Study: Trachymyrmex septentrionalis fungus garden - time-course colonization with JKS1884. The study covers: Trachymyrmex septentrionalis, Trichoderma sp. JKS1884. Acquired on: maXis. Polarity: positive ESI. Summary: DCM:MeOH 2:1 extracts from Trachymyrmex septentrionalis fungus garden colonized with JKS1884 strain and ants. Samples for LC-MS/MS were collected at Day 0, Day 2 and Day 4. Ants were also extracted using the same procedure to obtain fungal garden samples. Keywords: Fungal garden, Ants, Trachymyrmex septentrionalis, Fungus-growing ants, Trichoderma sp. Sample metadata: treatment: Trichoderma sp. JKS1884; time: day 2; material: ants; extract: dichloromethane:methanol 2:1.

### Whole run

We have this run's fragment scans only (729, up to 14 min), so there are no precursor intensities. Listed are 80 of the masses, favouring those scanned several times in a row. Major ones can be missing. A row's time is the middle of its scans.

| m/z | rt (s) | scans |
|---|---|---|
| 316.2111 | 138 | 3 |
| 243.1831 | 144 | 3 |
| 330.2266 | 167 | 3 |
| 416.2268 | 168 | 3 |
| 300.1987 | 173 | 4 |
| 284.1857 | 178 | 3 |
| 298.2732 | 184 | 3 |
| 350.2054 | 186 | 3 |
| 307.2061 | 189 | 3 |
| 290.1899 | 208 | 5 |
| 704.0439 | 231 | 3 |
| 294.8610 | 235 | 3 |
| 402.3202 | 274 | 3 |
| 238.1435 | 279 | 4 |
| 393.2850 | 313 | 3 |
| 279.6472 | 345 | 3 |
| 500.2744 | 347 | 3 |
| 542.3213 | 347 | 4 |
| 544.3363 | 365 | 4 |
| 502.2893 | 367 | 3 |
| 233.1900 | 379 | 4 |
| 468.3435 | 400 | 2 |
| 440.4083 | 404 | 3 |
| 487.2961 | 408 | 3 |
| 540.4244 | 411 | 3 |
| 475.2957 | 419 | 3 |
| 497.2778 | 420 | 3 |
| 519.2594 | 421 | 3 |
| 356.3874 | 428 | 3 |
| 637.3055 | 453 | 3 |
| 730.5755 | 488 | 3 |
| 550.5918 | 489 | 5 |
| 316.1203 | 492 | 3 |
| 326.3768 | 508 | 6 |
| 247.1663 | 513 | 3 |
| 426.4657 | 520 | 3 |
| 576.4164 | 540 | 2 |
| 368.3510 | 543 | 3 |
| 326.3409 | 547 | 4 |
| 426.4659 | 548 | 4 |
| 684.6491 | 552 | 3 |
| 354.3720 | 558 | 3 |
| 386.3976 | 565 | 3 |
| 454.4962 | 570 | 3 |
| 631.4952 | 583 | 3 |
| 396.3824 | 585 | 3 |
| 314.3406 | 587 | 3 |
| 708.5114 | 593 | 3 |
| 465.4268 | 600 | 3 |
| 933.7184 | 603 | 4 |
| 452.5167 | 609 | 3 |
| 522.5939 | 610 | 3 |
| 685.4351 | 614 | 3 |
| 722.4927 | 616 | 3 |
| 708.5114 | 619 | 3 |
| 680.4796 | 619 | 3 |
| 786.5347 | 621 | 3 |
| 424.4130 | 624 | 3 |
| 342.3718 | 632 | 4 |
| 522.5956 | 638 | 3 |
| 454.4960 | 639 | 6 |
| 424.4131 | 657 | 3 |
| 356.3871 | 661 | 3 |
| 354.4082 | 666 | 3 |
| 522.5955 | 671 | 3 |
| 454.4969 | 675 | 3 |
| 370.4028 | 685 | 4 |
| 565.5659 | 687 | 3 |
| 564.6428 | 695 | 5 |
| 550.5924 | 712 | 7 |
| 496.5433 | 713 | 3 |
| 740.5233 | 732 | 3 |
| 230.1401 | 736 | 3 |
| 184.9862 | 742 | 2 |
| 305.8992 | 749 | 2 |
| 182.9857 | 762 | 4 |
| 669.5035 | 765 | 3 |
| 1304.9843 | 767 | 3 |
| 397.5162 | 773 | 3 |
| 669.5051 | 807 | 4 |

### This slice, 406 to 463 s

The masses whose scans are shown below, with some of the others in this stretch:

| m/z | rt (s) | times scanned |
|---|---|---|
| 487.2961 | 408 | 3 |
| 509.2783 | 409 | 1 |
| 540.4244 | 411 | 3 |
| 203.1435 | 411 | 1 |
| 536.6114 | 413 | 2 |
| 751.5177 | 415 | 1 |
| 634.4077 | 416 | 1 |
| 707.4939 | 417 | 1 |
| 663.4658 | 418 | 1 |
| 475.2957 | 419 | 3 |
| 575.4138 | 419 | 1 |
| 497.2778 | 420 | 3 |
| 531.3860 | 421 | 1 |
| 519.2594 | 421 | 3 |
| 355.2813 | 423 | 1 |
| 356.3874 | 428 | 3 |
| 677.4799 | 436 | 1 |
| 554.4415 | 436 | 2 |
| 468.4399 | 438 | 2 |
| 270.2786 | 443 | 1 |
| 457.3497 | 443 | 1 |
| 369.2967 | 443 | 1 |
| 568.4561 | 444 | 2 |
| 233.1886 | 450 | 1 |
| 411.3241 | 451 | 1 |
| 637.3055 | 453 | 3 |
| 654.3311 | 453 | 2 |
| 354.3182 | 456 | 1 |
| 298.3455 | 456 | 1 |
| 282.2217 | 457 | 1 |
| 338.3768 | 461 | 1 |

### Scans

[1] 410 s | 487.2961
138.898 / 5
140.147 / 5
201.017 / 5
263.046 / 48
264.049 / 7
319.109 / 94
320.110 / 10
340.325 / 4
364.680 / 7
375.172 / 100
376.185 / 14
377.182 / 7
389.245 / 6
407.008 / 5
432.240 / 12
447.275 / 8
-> Ion C29H44O4P+, likely [M+H]+ of C29H43O4P; structure open. Class: Organic phosphoric acids and derivatives. This scan alone may not settle the call.
Fragment ions:
- 375.172 C21H28O4P+
- 319.109 C17H20O4P+
Chance of each structure for C29H43O4P [M+H]+:
- CC(C)(C)c1cc2c(c(C(C)(C)C)c1)OP(=O)(O)Oc1c(cc(C(C)(C)C)cc1C(C)(C)C)C2, p=43%
- CC(C)(C)c1ccc2c(C(C)(C)C)c1Cc1c(C(C)(C)C)ccc(c1C(C)(C)C)OP(=O)(O)O2, p=3%
- COP1(=O)Oc2c(cc(C(C)(C)C)cc2C(C)(C)C)-c2cc(C(C)(C)C)cc(C(C)(C)C)c2O1, p=3%
- CC(C)(C)c1cc2c(c(C(C)(C)C)c1)Cc1c(cc(C(C)(C)C)cc1C(C)(C)C)OP(=O)(O)O2, p=3%
- not listed, p=48%

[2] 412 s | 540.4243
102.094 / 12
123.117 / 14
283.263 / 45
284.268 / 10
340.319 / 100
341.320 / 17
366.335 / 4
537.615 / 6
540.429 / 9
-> Tentative composition C31H58NO6+. This scan alone may not settle the call.

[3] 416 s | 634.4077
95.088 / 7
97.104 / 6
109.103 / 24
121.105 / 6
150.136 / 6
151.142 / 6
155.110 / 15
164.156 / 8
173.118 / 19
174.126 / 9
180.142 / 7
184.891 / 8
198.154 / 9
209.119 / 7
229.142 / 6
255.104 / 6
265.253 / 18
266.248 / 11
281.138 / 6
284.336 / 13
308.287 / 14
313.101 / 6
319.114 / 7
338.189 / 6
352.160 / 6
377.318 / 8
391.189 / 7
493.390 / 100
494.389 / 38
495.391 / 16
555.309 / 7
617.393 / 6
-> Tentative composition C32H61NO9P+.
Fragment ions:
- 494.389 C29H52NO5+
- 493.390 C30H53O5+
- 391.189 C18H32O7P+
- 377.318 C21H46O3P+
- 338.189 C18H29NO3P+
- 266.248 C17H32NO+
- 265.253 C18H33O+
- 255.104 C16H15O3+
- 209.119 C12H17O3+
- 173.118 C9H17O3+
- 109.103 C8H13+

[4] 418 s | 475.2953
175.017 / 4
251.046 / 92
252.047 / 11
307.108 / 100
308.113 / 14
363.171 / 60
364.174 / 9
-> Tentative composition C28H44O4P+. This scan alone may not settle the call.

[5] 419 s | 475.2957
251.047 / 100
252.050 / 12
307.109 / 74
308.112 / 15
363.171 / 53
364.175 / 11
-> Ion C28H44O4P+, likely [M+H]+ of C28H43O4P; structure open. Class: Organic phosphoric acids and derivatives.
Fragment ions:
- 307.109 C16H20O4P+
- 251.047 C12H12O4P+

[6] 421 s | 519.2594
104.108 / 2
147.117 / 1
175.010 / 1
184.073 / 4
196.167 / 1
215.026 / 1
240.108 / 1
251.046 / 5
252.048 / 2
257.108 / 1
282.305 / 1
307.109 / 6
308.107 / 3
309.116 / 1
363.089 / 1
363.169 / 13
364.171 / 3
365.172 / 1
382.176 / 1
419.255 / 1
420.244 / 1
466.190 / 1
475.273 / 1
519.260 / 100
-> Comes out with scan 5, and the two masses fit one molecule, C28H43O4P, as [M+H]+ there and [M+2Na-H]+ here. Without that clue: Low-mass fragments fit 147.117 C11H15+, 104.108 C5H14NO+.

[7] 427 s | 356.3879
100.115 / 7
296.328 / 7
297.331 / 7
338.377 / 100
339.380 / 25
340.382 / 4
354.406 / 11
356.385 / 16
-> Tentative composition C23H50NO+. This spectrum alone may not be enough to confirm it.

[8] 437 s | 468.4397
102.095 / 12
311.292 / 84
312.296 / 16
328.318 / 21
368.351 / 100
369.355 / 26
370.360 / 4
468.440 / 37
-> Ion formula C29H58NO3+; adduct and structure open. This scan alone may not settle the call.

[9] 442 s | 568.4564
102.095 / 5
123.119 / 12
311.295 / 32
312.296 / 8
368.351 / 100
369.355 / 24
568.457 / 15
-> Tentative composition C33H62NO6+. This scan alone may not settle the call.

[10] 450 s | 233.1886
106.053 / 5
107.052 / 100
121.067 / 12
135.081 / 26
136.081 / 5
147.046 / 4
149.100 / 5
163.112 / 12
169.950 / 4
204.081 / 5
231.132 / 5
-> Tentative composition C16H25O+. This spectrum alone may not be enough to confirm it. Much of the strong signal is not assigned to this ion.

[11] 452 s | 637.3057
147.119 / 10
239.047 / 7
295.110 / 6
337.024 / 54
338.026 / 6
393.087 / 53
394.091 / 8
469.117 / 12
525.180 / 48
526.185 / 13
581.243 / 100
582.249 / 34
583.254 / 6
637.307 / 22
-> Tentative composition C33H51O8P2+.
Fragment ions:
- 637.307 precursor
- 581.243 C29H43O8P2+ (loss of C4H8)
- 525.180 C25H35O8P2+
- 469.117 C21H27O8P2+
- 393.087 C15H23O8P2+
- 337.024 C11H15O8P2+
- 147.119 C11H15+
Chance of each structure for C33H50O8P2 [M+H]+:
- CC(C)(C)c1ccc(OP2(=O)OCC3(CO2)COP(=O)(Oc2ccc(C(C)(C)C)cc2C(C)(C)C)OC3)c(C(C)(C)C)c1, p=47%
- not listed, p=53%

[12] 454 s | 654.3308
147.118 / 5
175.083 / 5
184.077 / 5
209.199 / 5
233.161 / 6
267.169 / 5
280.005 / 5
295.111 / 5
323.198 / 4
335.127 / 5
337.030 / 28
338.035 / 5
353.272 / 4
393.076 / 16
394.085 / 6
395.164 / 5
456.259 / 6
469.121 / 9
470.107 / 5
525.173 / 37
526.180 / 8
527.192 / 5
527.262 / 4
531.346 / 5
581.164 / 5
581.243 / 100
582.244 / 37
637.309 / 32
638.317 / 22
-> Tentative composition C33H54NO8P2+. This scan alone may not settle the call.
Fragment ions:
- 638.317 C33H52O8P2+•
- 637.309 C33H51O8P2+ (loss of NH3)
- 581.243 C29H43O8P2+ (loss of C4H11N)
- 526.180 C24H34NO8P2+
- 469.121 C21H27O8P2+
- 394.085 C14H22NO8P2+
- 353.272 C21H37O4+
- 323.198 C15H32O5P+
- 295.111 C15H20O4P+
- 184.077 C12H10NO+
- 147.118 C11H15+

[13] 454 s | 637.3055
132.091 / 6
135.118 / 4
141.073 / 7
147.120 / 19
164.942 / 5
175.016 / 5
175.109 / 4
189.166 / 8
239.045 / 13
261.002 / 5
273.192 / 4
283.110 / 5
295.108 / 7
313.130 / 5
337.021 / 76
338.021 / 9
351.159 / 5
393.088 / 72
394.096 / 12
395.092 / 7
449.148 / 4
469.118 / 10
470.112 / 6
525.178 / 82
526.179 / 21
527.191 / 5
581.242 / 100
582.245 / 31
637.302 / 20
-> Tentative composition C33H51O8P2+.

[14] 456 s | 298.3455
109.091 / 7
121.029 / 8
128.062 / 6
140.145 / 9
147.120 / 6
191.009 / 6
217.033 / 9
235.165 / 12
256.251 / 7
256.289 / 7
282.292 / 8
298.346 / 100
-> Tentative composition C20H44N+.

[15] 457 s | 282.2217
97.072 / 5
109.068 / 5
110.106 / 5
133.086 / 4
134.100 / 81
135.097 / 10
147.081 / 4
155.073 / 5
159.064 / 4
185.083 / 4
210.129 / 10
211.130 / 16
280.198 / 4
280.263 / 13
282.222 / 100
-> Tentative composition C20H28N+. This scan alone may not settle the call.

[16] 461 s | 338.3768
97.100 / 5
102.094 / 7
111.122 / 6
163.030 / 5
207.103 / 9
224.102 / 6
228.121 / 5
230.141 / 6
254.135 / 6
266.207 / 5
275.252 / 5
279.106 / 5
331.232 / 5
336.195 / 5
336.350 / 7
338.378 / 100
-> Tentative composition C23H48N+. This scan alone may not settle the call.

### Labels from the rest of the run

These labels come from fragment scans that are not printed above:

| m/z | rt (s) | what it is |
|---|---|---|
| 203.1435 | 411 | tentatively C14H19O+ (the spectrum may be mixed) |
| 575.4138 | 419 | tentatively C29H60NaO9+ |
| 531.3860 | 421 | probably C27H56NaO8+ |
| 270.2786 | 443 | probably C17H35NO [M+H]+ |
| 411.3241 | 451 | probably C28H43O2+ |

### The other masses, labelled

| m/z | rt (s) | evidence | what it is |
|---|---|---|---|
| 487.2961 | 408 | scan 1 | probably C29H43O4P [M+H]+ |
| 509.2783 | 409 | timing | probably [M+Na]+ of the molecule that gives 487.2961 (C29H43O4P) |
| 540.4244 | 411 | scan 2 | tentatively C31H58NO6+ |
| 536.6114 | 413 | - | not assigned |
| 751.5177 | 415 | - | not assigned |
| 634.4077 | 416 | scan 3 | tentatively C32H61NO9P+ |
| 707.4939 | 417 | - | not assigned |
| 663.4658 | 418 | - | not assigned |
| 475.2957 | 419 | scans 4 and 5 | probably C28H43O4P [M+H]+ |
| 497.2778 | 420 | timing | probably [M+Na]+ of the molecule that gives 475.2957 (C28H43O4P) |
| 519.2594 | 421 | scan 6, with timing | probably [M+2Na-H]+ of the molecule that gives 475.2957 (C28H43O4P) |
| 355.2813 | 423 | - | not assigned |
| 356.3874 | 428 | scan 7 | tentatively C23H50NO+ |
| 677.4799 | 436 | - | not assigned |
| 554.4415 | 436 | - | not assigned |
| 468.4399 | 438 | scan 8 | probably C29H58NO3+ |
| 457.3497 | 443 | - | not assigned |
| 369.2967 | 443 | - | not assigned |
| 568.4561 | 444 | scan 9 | tentatively C33H62NO6+ |
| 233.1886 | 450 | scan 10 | tentatively C16H25O+ (the spectrum may be mixed) |
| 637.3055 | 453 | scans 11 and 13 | tentatively C33H51O8P2+ |
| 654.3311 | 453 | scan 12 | tentatively C33H54NO8P2+ |
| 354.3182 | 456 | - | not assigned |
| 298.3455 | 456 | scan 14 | tentatively C20H44N+ |
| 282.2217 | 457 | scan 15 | tentatively C20H28N+ |
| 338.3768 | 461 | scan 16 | tentatively C23H48N+ |

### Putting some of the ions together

- At 408 s, 2 masses probably come from one molecule, C29H43O4P: 487.2961 [M+H]+ and 509.2783 [M+Na]+.
- At 419 s, 3 masses probably come from one molecule, C28H43O4P: 475.2957 [M+H]+, 497.2778 [M+Na]+ and 519.2594 [M+2Na-H]+.